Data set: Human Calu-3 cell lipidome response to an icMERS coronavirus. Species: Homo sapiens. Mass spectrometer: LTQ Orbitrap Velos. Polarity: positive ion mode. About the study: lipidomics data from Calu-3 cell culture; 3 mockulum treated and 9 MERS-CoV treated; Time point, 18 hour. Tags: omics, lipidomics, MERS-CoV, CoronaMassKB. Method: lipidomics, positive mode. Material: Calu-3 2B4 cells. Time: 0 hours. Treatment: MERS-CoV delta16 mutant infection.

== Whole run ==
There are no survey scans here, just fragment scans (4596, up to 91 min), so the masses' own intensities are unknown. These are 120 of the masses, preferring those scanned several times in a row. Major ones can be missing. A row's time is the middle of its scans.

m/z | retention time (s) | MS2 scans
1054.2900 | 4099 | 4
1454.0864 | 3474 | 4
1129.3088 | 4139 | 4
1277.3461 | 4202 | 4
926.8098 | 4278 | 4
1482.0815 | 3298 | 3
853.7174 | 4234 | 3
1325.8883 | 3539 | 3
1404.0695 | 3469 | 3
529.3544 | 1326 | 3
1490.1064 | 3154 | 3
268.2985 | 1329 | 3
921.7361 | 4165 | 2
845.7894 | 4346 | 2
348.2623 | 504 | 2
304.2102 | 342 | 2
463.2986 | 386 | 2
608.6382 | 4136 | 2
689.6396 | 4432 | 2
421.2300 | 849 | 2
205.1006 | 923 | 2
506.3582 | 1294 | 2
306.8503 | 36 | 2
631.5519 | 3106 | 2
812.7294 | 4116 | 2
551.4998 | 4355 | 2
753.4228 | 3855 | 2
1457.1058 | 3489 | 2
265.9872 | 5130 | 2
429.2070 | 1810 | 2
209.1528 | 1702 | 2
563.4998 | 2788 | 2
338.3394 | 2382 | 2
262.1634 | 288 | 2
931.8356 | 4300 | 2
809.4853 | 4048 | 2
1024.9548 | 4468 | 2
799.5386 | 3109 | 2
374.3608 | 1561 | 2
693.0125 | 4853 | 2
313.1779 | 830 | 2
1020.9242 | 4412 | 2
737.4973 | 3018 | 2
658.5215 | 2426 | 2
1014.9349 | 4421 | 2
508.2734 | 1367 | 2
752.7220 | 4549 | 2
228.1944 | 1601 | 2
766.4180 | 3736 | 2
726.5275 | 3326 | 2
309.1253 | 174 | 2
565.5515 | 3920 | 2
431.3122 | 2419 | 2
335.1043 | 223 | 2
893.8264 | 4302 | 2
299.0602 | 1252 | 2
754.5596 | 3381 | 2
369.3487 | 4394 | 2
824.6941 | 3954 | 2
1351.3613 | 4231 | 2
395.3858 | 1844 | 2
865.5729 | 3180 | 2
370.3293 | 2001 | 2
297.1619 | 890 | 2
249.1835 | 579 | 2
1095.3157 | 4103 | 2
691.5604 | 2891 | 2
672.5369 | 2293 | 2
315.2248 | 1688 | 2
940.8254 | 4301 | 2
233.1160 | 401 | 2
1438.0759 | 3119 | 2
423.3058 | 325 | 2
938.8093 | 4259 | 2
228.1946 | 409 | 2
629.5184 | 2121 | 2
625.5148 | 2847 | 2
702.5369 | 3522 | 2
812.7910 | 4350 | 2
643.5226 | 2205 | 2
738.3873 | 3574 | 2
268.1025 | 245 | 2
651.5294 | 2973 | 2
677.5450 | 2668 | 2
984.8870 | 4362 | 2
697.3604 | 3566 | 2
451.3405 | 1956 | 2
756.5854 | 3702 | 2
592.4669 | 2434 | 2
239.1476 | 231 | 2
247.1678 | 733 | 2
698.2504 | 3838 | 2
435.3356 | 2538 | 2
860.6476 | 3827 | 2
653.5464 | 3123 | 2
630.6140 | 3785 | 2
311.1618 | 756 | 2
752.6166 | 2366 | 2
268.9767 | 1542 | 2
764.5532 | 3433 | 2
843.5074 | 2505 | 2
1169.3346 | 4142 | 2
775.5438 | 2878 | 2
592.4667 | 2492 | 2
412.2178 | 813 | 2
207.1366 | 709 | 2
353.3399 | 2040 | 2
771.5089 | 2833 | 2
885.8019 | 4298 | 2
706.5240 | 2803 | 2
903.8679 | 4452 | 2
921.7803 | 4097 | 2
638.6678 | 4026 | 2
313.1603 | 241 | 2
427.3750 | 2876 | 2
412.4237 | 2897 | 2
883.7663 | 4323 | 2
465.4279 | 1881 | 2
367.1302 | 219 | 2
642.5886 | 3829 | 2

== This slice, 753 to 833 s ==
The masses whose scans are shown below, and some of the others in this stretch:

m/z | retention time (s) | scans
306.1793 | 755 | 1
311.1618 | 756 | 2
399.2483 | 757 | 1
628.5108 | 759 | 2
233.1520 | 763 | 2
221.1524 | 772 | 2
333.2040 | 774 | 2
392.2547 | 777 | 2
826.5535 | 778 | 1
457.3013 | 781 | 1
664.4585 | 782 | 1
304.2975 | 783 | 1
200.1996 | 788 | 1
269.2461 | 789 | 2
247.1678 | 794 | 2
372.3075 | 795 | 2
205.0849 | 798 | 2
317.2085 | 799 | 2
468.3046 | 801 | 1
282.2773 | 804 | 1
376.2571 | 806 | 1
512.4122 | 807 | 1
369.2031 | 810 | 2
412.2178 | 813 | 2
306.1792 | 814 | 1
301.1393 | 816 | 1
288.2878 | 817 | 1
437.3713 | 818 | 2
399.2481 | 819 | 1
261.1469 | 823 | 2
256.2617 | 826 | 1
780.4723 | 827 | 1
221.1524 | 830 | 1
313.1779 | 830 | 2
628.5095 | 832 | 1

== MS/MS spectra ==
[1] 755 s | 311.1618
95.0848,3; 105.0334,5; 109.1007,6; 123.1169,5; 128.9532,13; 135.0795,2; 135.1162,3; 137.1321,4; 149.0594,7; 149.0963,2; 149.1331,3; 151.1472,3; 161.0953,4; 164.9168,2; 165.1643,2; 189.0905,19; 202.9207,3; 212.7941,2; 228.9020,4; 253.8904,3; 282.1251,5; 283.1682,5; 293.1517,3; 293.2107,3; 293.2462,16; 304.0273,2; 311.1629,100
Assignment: The ion is C20H23O3+.
Annotated peaks: 95.0848: C7H11+; 105.0334: C7H5O+; 109.1007: C8H13+; 123.1169: C9H15+; 135.0795: C9H11O+; 135.1162: C10H15+; 137.1321: C10H17+; 149.0594: C9H9O2+; 149.0963: C10H13O+; 161.0953: C11H13O+; 189.0905: C12H13O2+; 282.1251: C18H18O3+•; 283.1682: C19H23O2+ (CO lost); 293.1517: C20H21O2+ (H2O lost); 311.1629: precursor

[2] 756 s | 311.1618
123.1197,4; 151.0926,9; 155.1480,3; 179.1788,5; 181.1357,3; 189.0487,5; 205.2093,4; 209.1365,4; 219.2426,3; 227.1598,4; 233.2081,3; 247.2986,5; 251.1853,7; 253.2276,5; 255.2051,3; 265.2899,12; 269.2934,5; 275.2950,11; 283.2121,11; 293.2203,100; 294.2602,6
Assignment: Ion formula probably C20H23O3+. This scan alone may not settle the call. Some main peaks are unassigned, so the spectrum may be mixed.

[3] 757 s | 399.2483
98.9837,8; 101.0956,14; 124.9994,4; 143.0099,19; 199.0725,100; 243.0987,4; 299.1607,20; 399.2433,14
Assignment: Tri(butoxyethyl)phosphate, C18H39O7P, [M+H]+, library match (level 2). SMILES CCCCOCCOP(=O)(OCCOCCCC)OCCOCCCC.
Annotated peaks: 98.9837: H4O4P+; 101.0956: C6H13O+ (*CCOCCCC); 124.9994: C2H6O4P+; 143.0099: C2H8O5P+; 199.0725: C6H16O5P+; 243.0987: C8H20O6P+; 299.1607: C12H28O6P+ (*OP(=O)(OCCOCCCC)OCCOCCCC)

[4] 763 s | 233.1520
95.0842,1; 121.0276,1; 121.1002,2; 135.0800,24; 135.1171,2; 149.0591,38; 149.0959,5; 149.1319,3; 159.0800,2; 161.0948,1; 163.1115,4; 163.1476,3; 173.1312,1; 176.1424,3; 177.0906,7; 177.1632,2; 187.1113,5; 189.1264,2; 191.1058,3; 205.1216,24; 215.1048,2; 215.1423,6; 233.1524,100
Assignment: The ion is C15H21O2+.
Annotated peaks: 121.1002: C9H13+; 135.0800: C9H11O+ (C6H10O lost); 135.1171: C10H15+ (C5H6O2 lost); 149.0591: C9H9O2+ (C6H12 lost); 149.0959: C10H13O+ (C5H8O lost); 149.1319: C11H17+ (C4H4O2 lost); 159.0800: C11H11O+ (C4H10O lost); 163.1115: C11H15O+ (C4H6O lost); 163.1476: C12H19+ (C3H2O2 lost); 177.0906: C11H13O2+ (C4H8 lost); 177.1632: C13H21+ (C2O2 lost); 187.1113: C13H15O+ (C2H6O lost); 189.1264: C13H17O+ (C2H4O lost); 191.1058: C12H15O2+ (C3H6 lost); 205.1216: C13H17O2+ (C2H4 lost); 215.1423: C15H19O+ (H2O lost); 233.1524: precursor

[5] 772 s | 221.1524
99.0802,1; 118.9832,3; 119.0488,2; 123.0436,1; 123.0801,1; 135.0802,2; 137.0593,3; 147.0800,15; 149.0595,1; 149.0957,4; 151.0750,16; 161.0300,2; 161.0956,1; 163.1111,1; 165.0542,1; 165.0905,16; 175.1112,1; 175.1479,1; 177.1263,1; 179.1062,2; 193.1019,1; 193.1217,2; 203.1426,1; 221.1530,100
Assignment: The ion is C14H21O2+.
Annotated peaks: 99.0802: C6H11O+; 119.0488: C8H7O+; 123.0436: C7H7O2+ (C7H14 lost); 135.0802: C9H11O+ (C5H10O lost); 137.0593: C8H9O2+ (C6H12 lost); 147.0800: C10H11O+ (C4H10O lost); 149.0595: C9H9O2+ (C5H12 lost); 149.0957: C10H13O+ (C4H8O lost); 151.0750: C9H11O2+ (C5H10 lost); 161.0956: C11H13O+ (C3H8O lost); 163.1111: C11H15O+ (C3H6O lost); 165.0905: C10H13O2+ (C4H8 lost); 175.1112: C12H15O+ (C2H6O lost); 177.1263: C12H17O+ (C2H4O lost); 179.1062: C11H15O2+ (C3H6 lost); 193.1217: C12H17O2+ (C2H4 lost); 203.1426: C14H19O+ (H2O lost); 221.1530: precursor

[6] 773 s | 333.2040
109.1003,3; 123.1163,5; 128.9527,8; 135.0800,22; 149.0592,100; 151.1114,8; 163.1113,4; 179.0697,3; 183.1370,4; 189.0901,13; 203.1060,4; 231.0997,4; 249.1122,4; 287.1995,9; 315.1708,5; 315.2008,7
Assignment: C20H29O4+; most likely C20H28O4 as [M+H]+. No structure assigned.
Annotated peaks: 123.1163: C9H15+; 135.0800: C9H11O+; 149.0592: C9H9O2+; 151.1114: C10H15O+; 163.1113: C11H15O+; 183.1370: C11H19O2+; 189.0901: C12H13O2+; 203.1060: C13H15O2+; 249.1122: C14H17O4+ (C6H12 lost); 287.1995: C19H27O2+ (CH2O2 lost)

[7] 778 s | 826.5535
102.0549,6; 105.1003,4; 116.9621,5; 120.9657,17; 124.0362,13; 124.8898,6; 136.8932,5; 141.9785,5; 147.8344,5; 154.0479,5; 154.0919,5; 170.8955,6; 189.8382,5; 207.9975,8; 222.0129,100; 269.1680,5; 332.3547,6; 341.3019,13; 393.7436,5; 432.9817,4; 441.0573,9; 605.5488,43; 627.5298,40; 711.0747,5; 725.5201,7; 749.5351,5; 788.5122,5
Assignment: Ion formula probably C43H82NNaO10P+.
Candidates for C43H82NO10P [M+Na]+, with the chance of each: CCCCCCCCC=CCCCCCCCC(=O)OC(COC(=O)CCCCCCCCCCCCCCCCC)COP(=O)(O)OCCNCC(=O)O (0.07); PT(18:0/18:1(9Z)), CCCCCCCCC=CCCCCCCCC(=O)OC(COC(=O)CCCCCCCCCCCCCCCCC)COP(=O)(O)OC(C)C(N)C(=O)O (0.06); something else (0.87)
Annotated peaks: 102.0549: C4H8NO2+; 124.0362: C4H7NNaO2+; 154.0479: C5H9NNaO3+; 207.9975: C3H8NNaO6P+; 222.0129: C4H10NNaO6P+

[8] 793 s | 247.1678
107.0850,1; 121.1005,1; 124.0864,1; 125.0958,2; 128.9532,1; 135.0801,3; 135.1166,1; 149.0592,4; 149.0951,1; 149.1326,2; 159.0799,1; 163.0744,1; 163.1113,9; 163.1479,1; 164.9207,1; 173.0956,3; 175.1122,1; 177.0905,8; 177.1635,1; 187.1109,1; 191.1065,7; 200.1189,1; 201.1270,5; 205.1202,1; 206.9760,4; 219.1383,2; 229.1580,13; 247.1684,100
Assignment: The ion is C16H23O2+.
Annotated peaks: 107.0850: C8H11+; 121.1005: C9H13+; 125.0958: C8H13O+; 135.0801: C9H11O+; 135.1166: C10H15+; 149.0592: C9H9O2+ (C7H14 lost); 149.0951: C10H13O+ (C6H10O lost); 149.1326: C11H17+ (C5H6O2 lost); 159.0799: C11H11O+ (C5H12O lost); 163.0744: C10H11O2+ (C6H12 lost); 163.1113: C11H15O+ (C5H8O lost); 163.1479: C12H19+ (C4H4O2 lost); 173.0956: C12H13O+ (C4H10O lost); 177.0905: C11H13O2+ (C5H10 lost); 177.1635: C13H21+ (C3H2O2 lost); 187.1109: C13H15O+ (C3H8O lost); 191.1065: C12H15O2+ (C4H8 lost); 201.1270: C14H17O+ (C2H6O lost); 229.1580: C16H21O+ (H2O lost); 247.1684: precursor

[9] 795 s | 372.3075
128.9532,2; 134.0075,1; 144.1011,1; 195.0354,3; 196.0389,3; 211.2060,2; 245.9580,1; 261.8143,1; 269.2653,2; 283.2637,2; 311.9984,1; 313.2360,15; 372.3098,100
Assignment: The ion is C21H42NO4+.
Annotated peaks: 144.1011: C7H14NO2+; 313.2360: C18H33O4+ (C3H9N lost); 372.3098: precursor

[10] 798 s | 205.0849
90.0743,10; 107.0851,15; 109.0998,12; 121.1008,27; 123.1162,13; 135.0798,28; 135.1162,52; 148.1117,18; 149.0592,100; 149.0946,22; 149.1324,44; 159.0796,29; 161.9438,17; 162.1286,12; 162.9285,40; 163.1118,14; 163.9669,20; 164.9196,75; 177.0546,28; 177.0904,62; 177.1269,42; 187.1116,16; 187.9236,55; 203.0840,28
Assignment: The ion is C12H13O3+. This scan alone may not settle the call.

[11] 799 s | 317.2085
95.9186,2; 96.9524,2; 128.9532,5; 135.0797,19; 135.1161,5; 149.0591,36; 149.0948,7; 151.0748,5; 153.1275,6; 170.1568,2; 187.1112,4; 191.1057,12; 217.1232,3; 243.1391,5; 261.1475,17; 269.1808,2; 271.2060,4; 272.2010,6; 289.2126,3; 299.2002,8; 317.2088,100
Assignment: The ion is C20H29O3+.
Annotated peaks: 135.0797: C9H11O+; 135.1161: C10H15+; 149.0591: C9H9O2+; 149.0948: C10H13O+; 151.0748: C9H11O2+; 153.1275: C10H17O+; 187.1112: C13H15O+; 191.1057: C12H15O2+; 261.1475: C16H21O3+ (C4H8 lost); 271.2060: C19H27O+ (CH2O2 lost); 299.2002: C20H27O2+ (H2O lost); 317.2088: precursor

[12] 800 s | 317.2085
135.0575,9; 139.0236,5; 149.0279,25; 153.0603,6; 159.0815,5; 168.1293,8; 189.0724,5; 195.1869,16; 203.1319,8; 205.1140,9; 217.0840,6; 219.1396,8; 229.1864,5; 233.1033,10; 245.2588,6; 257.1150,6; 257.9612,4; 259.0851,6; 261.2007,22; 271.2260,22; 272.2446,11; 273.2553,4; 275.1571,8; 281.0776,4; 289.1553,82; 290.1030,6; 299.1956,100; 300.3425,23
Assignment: Ion formula probably C20H29O3+. Some main peaks are unassigned, so the spectrum may be mixed.

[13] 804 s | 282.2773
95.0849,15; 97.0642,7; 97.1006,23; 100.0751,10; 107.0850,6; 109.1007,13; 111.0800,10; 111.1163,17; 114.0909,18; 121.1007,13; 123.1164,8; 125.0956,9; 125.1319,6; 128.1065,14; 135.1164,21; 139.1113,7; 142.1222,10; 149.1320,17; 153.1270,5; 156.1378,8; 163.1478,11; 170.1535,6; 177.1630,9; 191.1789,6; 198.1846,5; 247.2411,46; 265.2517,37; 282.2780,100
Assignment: C18H35NO, seen as [M+H]+: FA 18:1 amide. The chain is known only by its carbons and double bonds.
Annotated peaks: 95.0849: C7H11+; 97.0642: C6H9O+; 97.1006: C7H13+; 100.0751: C5H10NO+; 107.0850: C8H11+; 109.1007: C8H13+; 111.0800: C7H11O+; 111.1163: C8H15+; 114.0909: C6H12NO+; 121.1007: C9H13+; 123.1164: C9H15+; 125.0956: C8H13O+; 125.1319: C9H17+; 128.1065: C7H14NO+; 135.1164: C10H15+; 139.1113: C9H15O+; 142.1222: C8H16NO+; 149.1320: C11H17+; 153.1270: C10H17O+; 156.1378: C9H18NO+; 170.1535: C10H20NO+; 198.1846: C12H24NO+ (C6H12 lost); 247.2411: C18H31+ (H2O + NH3 lost); 265.2517: C18H33O+ (NH3 lost); 282.2780: precursor

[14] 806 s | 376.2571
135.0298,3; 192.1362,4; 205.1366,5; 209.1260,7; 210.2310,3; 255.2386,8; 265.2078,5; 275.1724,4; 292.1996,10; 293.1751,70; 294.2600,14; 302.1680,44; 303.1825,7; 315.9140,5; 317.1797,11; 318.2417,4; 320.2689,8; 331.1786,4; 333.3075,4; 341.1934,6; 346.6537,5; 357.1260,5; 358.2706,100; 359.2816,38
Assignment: Ion formula probably C21H34N3O3+. This scan alone may not settle the call.

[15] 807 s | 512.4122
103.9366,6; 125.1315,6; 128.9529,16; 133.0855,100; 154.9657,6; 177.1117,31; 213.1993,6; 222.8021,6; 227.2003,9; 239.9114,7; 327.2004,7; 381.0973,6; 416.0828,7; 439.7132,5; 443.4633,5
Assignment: C26H58NO8+; most likely C26H54O8 as [M+NH4]+. No structure assigned.
Candidates for C26H54O8 [M+NH4]+, with the chance of each: Dodecylheptaglycol, CCCCCCCCCCCCOCCOCCOCCOCCOCCOCCOCCO (0.39); CCCCCCOCCOCCOCCOCCOCCOCCOCCOCCCCCC (0.04); CCCCCCCC(CCCC)OCCOCCOCCOCCOCCOCCOCCO (0.03); something else (0.54)
Annotated peaks: 125.1315: C9H17+; 133.0855: C6H13O3+; 177.1117: C8H17O4+; 227.2003: C14H27O2+; 327.2004: C14H31O8+

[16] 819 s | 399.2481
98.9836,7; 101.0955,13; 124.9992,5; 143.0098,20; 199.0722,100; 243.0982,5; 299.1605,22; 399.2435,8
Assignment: C18H39O7P, seen as [M+H]+. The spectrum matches Tri(butoxyethyl)phosphate, C(C)CCOCCOP(=O)(OCCOCCCC)OCCOCCCC (MSI level 2).
Annotated peaks: 98.9836: H4O4P+; 101.0955: C6H13O+ (*CCOCCCC); 124.9992: C2H6O4P+; 143.0098: C2H8O5P+; 199.0722: C6H16O5P+; 243.0982: C8H20O6P+; 299.1605: C12H28O6P+ (*OP(=O)(OCCOCCCC)OCCOCCCC)

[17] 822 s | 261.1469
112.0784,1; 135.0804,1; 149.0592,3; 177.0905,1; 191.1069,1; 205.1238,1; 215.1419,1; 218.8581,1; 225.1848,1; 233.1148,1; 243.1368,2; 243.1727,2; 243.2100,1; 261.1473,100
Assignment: The ion is C16H21O3+.
Annotated peaks: 135.0804: C9H11O+; 149.0592: C9H9O2+; 177.0905: C11H13O2+ (C5H8O lost); 191.1069: C12H15O2+ (C4H6O lost); 215.1419: C15H19O+ (CH2O2 lost); 243.1368: C16H19O2+ (H2O lost); 261.1473: precursor

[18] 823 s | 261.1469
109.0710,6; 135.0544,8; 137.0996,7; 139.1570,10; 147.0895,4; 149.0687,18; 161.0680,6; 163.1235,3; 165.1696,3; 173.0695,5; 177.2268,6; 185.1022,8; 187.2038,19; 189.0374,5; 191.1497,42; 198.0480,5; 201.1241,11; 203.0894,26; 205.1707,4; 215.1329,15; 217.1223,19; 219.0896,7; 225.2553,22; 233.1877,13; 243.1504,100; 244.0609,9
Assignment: The ion is C16H21O3+. This scan alone may not settle the call. Some main peaks are unassigned, so the spectrum may be mixed.

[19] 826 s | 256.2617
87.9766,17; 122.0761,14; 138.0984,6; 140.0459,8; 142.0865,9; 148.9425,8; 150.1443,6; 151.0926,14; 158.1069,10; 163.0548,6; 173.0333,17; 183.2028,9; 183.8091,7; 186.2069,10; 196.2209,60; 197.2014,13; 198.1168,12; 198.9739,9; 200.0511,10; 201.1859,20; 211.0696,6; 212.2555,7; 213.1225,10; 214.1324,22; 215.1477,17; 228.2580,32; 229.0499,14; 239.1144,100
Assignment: Ion formula probably C16H34NO+. Some main peaks are unassigned, so the spectrum may be mixed.

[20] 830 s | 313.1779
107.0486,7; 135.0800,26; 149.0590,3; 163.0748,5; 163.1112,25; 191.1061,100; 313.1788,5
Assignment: The ion is C20H25O3+.
Annotated peaks: 107.0486: C7H7O+; 135.0800: C9H11O+; 163.0748: C10H11O2+; 163.1112: C11H15O+; 191.1061: C12H15O2+; 313.1788: precursor

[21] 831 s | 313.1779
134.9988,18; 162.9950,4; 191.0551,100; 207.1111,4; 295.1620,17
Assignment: The ion is C20H25O3+. This scan alone may not settle the call. Some main peaks are unassigned, so the spectrum may be mixed.

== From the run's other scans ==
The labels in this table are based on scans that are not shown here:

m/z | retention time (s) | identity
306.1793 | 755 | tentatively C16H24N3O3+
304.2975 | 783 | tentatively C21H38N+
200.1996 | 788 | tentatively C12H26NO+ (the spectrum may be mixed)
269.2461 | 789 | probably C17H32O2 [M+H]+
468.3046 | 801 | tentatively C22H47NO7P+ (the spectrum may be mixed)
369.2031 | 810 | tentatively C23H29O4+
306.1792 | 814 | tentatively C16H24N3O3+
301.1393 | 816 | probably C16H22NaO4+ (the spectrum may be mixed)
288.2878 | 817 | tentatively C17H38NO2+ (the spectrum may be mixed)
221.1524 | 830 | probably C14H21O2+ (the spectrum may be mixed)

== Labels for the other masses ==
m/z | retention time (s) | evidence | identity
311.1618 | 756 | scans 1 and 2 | C20H23O3+
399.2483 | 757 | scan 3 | putatively Tri(butoxyethyl)phosphate, C18H39O7P [M+H]+, usually a lab contaminant
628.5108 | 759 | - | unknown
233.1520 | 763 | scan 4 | C15H21O2+
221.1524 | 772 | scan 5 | C14H21O2+
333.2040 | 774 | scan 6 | probably C20H28O4 [M+H]+
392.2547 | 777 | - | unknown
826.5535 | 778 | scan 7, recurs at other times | tentatively C43H82NNaO10P+ (perhaps background, or a peak's tail)
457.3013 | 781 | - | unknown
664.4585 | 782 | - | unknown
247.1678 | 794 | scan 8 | C16H23O2+
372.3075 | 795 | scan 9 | C21H42NO4+
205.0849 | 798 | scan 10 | probably C12H13O3+
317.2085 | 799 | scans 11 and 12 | C20H29O3+
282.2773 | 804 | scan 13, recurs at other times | putatively FA 18:1 amide, C18H35NO [M+H]+, usually a lab contaminant (perhaps background, or a peak's tail)
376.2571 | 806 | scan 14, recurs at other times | tentatively C21H34N3O3+ (perhaps background, or a peak's tail)
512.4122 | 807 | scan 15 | probably C26H54O8 [M+NH4]+
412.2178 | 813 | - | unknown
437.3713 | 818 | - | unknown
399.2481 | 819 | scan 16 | putatively Tri(butoxyethyl)phosphate, C18H39O7P [M+H]+, usually a lab contaminant
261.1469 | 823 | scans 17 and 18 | C16H21O3+
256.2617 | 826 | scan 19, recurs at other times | tentatively C16H34NO+ (the spectrum may be mixed) (perhaps background, or a peak's tail)
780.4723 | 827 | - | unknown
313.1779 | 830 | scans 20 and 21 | C20H25O3+
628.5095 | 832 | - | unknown